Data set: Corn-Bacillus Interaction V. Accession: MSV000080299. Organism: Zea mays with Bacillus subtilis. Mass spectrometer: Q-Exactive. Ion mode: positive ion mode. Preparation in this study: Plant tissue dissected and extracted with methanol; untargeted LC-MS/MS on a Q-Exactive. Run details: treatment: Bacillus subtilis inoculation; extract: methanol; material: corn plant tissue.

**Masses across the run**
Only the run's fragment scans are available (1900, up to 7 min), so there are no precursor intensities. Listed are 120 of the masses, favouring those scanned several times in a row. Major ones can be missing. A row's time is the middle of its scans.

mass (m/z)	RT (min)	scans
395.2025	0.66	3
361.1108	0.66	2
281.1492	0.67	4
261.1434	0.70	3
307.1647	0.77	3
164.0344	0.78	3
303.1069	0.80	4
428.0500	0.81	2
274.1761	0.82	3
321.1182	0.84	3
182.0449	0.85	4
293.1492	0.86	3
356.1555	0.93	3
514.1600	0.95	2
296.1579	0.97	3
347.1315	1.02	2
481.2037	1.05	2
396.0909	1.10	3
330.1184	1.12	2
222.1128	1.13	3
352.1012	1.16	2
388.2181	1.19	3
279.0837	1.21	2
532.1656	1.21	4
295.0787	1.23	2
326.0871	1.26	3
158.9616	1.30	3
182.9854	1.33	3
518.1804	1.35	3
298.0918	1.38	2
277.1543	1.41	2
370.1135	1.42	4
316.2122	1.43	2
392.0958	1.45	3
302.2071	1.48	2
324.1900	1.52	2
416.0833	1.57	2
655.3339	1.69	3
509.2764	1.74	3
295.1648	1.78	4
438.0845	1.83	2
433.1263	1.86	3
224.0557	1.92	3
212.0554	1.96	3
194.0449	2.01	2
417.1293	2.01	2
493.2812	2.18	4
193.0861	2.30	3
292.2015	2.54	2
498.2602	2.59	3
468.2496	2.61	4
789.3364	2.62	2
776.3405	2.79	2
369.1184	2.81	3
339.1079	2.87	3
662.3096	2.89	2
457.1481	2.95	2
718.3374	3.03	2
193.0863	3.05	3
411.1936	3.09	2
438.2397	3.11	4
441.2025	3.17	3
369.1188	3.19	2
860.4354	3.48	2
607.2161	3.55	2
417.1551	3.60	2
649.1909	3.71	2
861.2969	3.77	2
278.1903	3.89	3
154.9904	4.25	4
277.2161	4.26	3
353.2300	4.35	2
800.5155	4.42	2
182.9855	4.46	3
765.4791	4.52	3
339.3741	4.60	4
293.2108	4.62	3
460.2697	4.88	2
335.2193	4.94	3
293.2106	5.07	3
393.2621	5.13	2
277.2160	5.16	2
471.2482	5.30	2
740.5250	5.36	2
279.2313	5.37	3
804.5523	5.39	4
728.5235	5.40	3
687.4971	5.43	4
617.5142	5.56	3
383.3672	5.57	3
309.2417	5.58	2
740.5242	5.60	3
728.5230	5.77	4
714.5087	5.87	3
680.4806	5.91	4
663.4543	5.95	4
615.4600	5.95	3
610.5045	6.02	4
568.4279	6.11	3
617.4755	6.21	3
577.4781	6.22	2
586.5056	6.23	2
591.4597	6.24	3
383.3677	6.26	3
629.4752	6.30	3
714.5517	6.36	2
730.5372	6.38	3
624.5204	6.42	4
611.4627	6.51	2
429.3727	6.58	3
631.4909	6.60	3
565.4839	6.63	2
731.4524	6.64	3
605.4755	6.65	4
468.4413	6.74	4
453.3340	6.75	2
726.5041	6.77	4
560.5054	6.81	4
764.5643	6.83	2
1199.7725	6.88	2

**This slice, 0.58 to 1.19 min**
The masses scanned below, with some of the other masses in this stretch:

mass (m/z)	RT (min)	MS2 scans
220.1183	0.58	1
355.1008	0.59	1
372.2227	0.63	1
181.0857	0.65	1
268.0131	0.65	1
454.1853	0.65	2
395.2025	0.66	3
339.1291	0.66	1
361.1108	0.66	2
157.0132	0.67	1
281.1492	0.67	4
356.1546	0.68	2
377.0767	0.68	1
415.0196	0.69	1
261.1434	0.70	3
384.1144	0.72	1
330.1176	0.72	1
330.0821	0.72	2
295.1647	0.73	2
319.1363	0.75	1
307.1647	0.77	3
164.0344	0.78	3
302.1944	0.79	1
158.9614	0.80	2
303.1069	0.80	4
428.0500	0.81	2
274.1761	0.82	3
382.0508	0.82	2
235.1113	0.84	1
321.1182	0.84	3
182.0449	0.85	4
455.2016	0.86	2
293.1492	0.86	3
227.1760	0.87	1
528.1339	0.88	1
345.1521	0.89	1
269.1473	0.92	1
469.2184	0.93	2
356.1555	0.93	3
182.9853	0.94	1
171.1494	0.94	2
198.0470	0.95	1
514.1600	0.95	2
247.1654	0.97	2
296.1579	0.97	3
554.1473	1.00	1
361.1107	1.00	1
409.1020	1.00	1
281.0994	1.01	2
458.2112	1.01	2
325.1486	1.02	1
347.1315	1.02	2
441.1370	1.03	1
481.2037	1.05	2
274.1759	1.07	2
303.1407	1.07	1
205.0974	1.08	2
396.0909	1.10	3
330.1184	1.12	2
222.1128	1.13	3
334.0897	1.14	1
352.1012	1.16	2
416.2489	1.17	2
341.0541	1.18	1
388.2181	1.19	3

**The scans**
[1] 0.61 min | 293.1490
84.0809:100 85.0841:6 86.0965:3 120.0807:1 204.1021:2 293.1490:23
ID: Ion formula probably C15H21N2O4+.

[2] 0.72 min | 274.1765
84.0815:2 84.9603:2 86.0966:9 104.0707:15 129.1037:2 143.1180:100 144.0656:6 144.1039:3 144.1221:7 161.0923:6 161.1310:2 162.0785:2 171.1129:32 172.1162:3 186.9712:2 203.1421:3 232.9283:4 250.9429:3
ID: Likely formula C12H23N3O4 ([M+H]+, ion C12H24N3O4+).

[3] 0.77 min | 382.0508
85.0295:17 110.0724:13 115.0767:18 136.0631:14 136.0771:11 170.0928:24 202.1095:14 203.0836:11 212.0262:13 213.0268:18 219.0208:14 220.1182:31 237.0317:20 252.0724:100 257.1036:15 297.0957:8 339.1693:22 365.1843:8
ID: Not annotated.

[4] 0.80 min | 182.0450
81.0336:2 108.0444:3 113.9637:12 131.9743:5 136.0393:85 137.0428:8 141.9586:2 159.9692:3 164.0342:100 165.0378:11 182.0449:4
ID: The ion is C8H8NO4+.

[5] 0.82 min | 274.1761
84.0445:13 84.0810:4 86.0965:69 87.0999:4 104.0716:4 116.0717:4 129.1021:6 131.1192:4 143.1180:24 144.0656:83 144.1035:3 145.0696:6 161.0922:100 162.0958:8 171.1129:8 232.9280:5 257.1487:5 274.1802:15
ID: Likely formula C12H23N3O4 ([M+H]+, ion C12H24N3O4+).
Chance of each structure for C12H23N3O4 [M+H]+:
  COC(=O)C(CCC(N)=O)NC(=O)C(N)CC(C)C (in silico) 13%
  CCC(C)C(N)C(=O)NC(CCC(N)=O)C(=O)OC (in silico) 5%
  something else 82%

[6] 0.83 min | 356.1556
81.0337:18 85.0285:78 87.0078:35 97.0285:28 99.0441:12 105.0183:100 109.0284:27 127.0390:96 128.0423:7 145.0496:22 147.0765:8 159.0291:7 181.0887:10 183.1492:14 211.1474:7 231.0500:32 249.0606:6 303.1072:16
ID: Likely formula C13H22O10 ([M+NH4]+, ion C13H26NO10+).

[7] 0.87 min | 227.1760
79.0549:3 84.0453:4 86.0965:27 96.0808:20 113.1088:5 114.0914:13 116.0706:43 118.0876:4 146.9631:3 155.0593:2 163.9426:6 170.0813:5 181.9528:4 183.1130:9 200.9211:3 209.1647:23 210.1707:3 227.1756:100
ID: Losses from the precursor: H2O to 209.1647. The ion is C12H23N2O2+. This scan alone may not settle the call.

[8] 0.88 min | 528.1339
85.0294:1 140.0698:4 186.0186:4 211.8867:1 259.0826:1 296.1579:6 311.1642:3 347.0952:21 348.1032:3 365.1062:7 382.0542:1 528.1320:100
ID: [M+Na]+ of C20H27NO14; a weak lead is DIBOA + O-Hex-Hex, O=C1C(OC2OC(CO)C(OC3OC(CO)C(O)C(O)C3O)C(O)C2O)Oc2ccccc2N1O or something close to it. This ion alone may not settle the call.

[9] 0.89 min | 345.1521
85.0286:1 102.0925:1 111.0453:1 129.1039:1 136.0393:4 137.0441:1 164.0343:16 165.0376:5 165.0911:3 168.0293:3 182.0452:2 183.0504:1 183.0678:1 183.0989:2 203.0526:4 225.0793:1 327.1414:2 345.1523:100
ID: Losses from the precursor: H2O to 327.1414. Small ions: 85.0286 C4H5O2+.

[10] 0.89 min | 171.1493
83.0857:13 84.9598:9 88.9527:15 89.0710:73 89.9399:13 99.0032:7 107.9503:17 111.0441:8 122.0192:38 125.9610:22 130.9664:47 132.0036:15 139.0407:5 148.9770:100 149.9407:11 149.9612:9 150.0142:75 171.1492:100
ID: Ion formula probably C9H19N2O+. This scan alone may not settle the call. Some main peaks are unassigned, so the spectrum may be mixed.

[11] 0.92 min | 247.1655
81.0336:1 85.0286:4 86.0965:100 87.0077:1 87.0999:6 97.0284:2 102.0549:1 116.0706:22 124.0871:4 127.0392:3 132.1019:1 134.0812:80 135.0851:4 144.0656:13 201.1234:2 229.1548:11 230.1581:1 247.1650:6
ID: Likely formula C11H22N2O4 ([M+H]+, ion C11H23N2O4+).
Chance of each structure for C11H22N2O4 [M+H]+:
  CCC(C)C(N)C(=O)NC(C(=O)OC)C(C)O (in silico) 10%
  something else 90%

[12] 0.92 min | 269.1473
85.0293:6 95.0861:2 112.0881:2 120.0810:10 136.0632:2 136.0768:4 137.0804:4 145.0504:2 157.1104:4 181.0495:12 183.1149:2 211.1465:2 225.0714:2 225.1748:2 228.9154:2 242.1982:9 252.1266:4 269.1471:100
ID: Comes out with scan 11, and together they fit one molecule, C11H22N2O4, as [M+H]+ there and [M+Na]+ here. That would make the ion C11H22N2NaO4+.

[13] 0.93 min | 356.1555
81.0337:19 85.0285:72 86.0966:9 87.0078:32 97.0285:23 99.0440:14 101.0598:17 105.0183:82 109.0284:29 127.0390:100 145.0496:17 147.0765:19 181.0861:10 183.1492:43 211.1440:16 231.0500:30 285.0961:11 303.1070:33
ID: Likely formula C13H22O10 ([M+NH4]+, ion C13H26NO10+).

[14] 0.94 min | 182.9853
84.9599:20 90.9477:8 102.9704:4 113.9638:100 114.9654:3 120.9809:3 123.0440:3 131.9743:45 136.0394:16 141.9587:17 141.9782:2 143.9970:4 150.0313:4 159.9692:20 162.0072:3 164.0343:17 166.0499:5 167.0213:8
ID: Likely inorganic or metal-containing ion.

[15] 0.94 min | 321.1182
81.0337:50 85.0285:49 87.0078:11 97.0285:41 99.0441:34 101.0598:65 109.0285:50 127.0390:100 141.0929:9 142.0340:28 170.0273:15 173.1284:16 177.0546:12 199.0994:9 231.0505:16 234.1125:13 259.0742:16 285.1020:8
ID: Likely formula C13H20O9 ([M+H]+, ion C13H21O9+).

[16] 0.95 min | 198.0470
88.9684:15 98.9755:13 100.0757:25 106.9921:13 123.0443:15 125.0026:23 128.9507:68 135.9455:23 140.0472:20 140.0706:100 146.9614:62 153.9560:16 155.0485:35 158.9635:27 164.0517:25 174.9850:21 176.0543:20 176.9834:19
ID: Small ions: 123.0443 C7H7O2+.

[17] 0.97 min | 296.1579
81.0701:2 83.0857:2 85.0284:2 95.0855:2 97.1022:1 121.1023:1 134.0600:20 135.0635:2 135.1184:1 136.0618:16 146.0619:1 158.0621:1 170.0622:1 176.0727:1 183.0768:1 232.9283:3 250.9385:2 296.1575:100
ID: Likely formula C12H23N3O4 ([M+Na]+, ion C12H23N3NaO4+). This ion alone may not settle the call.

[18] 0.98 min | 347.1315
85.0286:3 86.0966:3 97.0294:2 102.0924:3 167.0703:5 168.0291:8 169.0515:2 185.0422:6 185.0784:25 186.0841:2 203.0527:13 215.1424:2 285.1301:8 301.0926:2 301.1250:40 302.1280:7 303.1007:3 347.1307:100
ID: Likely formula C13H24O9 ([M+Na]+, ion C13H24NaO9+).

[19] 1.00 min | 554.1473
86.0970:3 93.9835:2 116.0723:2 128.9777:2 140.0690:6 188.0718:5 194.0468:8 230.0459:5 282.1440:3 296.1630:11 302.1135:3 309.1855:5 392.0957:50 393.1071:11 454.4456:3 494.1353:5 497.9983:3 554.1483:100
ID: Losses from the precursor: C6H10O5 to 392.0957. Likely formula C22H29NO14 ([M+Na]+, ion C22H29NNaO14+). This ion alone may not settle the call.

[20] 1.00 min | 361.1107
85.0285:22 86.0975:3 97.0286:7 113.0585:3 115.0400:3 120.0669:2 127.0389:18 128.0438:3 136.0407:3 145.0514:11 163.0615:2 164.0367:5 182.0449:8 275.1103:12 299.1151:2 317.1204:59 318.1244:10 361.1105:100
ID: Comes out with scan 6, and together they fit one molecule, C13H22O10, as [M+NH4]+ there and [M+Na]+ here. The ion is then C13H22NaO10+.

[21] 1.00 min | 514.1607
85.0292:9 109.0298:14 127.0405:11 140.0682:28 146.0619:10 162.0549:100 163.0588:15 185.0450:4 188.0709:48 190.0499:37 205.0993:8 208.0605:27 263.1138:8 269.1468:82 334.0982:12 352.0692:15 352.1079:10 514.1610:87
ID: Losses from the precursor: C6H10O5 to 352.1079, C6H12O6 to 334.0982. Ion formula probably C21H30NaO13+. What was isolated is the M+1 isotope of that ion.

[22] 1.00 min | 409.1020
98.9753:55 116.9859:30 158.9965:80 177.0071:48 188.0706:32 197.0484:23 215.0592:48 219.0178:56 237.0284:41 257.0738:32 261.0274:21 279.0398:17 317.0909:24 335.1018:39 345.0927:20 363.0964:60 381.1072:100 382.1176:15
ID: Likely metal adduct ion.

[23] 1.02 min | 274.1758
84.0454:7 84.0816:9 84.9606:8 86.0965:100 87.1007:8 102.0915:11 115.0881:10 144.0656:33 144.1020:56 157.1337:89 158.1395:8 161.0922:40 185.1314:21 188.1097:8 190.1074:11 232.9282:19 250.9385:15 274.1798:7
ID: Likely formula C12H23N3O4 ([M+H]+, ion C12H24N3O4+).
Chance of each structure for C12H23N3O4 [M+H]+:
  Leu-Ala-Ala, CC(C)CC(N)C(=O)NC(C)C(=O)NC(C)C(=O)O 27%
  Ile-Ala-Ala, CCC(C)C(N)C(=O)NC(C)C(=O)NC(C)C(=O)O 11%
  Ala-Ile-Ala, CCC(C)C(NC(=O)C(C)N)C(=O)NC(C)C(=O)O 6%
  Ala-Leu-Ala, CC(C)CC(NC(=O)C(C)N)C(=O)NC(C)C(=O)O 4%
  something else 52%

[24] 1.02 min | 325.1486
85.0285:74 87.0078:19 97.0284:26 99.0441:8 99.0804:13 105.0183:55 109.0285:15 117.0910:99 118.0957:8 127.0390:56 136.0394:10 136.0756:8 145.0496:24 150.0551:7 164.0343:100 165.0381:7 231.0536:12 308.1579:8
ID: Comes out with scan 18, and together they fit one molecule, C13H24O9, as [M+Na]+ there and [M+H]+ here. So this ion is probably C13H25O9+.

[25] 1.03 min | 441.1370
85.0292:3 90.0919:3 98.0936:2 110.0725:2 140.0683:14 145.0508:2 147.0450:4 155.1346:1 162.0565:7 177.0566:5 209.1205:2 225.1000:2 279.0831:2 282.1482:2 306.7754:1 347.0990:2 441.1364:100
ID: Losses from the precursor: C6H10O5 to 279.0831. Ion formula probably C18H26NaO11+. This ion alone may not settle the call.

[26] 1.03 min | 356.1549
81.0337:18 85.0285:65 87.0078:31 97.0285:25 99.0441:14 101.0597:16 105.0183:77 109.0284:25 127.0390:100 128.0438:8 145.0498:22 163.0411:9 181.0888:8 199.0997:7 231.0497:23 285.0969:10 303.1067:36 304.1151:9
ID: Likely formula C13H22O10 ([M+NH4]+, ion C13H26NO10+).

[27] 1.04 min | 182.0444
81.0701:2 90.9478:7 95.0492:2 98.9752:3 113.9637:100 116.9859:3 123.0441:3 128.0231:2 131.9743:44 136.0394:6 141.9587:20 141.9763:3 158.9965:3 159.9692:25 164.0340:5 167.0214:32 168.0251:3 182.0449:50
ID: Ion formula probably C8H8NO4+. This scan alone may not settle the call. Some main peaks are unassigned, so the spectrum may be mixed.

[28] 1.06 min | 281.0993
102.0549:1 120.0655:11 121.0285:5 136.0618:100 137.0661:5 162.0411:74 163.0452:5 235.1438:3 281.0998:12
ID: [M+H]+ of C10H12N6O4; best candidate, uncertain: 3-hydroxy-2-(7H-purin-6-ylcarbamoylamino)butanoic acid, CC(O)C(NC(=O)Nc1ncnc2nc[nH]c12)C(=O)O.
Chance of each structure for C10H12N6O4 [M+H]+:
  3-hydroxy-2-(7H-purin-6-ylcarbamoylamino)butanoic acid, CC(O)C(NC(=O)Nc1ncnc2nc[nH]c12)C(=O)O 66%
  something else 34%

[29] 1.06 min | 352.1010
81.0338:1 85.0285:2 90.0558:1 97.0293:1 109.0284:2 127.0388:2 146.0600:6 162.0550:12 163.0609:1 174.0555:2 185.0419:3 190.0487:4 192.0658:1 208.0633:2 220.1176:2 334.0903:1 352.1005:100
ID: Likely formula C14H19NO8 ([M+Na]+, ion C14H19NNaO8+). Likely class: Organooxygen compounds. This ion alone may not settle the call.

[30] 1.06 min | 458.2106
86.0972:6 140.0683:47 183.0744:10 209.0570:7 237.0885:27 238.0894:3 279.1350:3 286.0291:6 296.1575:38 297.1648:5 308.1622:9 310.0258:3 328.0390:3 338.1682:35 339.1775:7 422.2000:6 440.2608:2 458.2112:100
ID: Losses from the precursor: C6H10O5 to 296.1575. Ion formula probably C18H33N3NaO9+. This ion alone may not settle the call.

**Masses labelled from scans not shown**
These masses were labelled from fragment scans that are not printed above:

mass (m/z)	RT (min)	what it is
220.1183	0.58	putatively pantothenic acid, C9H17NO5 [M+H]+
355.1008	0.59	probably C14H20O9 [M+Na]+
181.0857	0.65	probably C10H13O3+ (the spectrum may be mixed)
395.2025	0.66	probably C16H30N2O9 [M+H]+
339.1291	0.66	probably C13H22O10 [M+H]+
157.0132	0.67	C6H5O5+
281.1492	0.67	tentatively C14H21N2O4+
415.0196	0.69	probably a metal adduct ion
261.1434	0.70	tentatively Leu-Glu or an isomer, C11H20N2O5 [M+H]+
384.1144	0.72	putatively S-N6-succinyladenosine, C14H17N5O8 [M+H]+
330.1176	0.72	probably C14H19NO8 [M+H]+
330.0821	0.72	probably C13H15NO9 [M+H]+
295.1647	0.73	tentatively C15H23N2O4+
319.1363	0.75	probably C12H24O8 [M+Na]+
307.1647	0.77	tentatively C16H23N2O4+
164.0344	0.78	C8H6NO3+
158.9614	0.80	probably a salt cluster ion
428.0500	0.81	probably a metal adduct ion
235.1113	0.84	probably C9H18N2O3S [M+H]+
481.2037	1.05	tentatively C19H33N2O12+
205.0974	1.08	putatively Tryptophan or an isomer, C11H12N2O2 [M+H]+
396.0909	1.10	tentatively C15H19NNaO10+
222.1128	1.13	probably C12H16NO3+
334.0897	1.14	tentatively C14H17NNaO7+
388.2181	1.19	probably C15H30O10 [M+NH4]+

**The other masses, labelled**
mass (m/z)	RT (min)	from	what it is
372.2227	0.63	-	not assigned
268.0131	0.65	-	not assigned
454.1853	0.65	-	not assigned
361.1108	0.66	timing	probably [M+Na]+ of the molecule that gives 339.1291 (C13H22O10)
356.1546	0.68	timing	probably [M+NH4]+ of the molecule that gives 339.1291 (C13H22O10)
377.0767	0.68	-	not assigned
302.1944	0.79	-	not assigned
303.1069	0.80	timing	probably [M+H-H2O]+ of the molecule that gives 321.1182 (C13H20O9)
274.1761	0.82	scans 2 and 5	probably C12H23N3O4 [M+H]+
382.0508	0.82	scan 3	not assigned
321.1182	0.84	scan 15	probably C13H20O9 [M+H]+
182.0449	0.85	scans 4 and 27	C8H8NO4+
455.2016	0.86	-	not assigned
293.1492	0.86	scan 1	tentatively C15H21N2O4+
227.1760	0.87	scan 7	probably C12H23N2O2+
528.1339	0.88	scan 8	tentatively DIBOA + O-Hex-Hex or an isomer, C20H27NO14 [M+Na]+
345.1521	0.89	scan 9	not assigned
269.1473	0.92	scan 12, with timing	probably [M+Na]+ of the molecule that gives 247.1654 (C11H22N2O4)
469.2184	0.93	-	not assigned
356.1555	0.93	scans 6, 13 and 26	probably C13H22O10 [M+NH4]+
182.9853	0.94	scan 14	probably an inorganic or metal-containing ion
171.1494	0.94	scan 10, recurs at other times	tentatively C9H19N2O+ (the spectrum may be mixed) (perhaps background, or a peak's tail)
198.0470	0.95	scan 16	not assigned
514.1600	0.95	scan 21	perhaps an isotope peak of C21H30NaO13+
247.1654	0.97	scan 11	probably C11H22N2O4 [M+H]+
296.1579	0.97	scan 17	probably C12H23N3O4 [M+Na]+
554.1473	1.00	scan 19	probably C22H29NO14 [M+Na]+
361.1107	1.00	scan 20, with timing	probably [M+Na]+ of the molecule that gives 356.1555 (C13H22O10)
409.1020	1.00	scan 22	probably a metal adduct ion
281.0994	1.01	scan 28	tentatively 3-hydroxy-2-(7H-purin-6-ylcarbamoylamino)butanoic acid, C10H12N6O4 [M+H]+
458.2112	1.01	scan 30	tentatively C18H33N3NaO9+
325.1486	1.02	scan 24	probably C13H24O9 [M+H]+
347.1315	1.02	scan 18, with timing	probably [M+Na]+ of the molecule that gives 325.1486 (C13H24O9)
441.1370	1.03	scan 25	tentatively C18H26NaO11+
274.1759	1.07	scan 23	probably C12H23N3O4 [M+H]+
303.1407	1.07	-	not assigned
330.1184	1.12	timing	probably [M+H]+ of the molecule that gives 352.1012 (C14H19NO8)
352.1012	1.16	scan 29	probably C14H19NO8 [M+Na]+
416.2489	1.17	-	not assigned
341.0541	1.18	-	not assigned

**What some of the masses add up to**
- At 0.66 min, 3 masses probably come from one molecule, C13H22O10: 339.1291 [M+H]+, 361.1108 [M+Na]+ and 356.1546 [M+NH4]+.
- At 0.84 min, 2 masses probably come from one molecule, C13H20O9: 321.1182 [M+H]+ and 303.1069 [M+H-H2O]+.
- At 0.93 min, 2 masses probably come from one molecule, C13H22O10: 356.1555 [M+NH4]+ and 361.1107 [M+Na]+.
- At 0.97 min, 2 masses probably come from one molecule, C11H22N2O4: 247.1654 [M+H]+ and 269.1473 [M+Na]+.
- At 1.02 min, 2 masses probably come from one molecule, C13H24O9: 325.1486 [M+H]+ and 347.1315 [M+Na]+.
- At 1.16 min, 2 masses probably come from one molecule, C14H19NO8: 352.1012 [M+Na]+ and 330.1184 [M+H]+.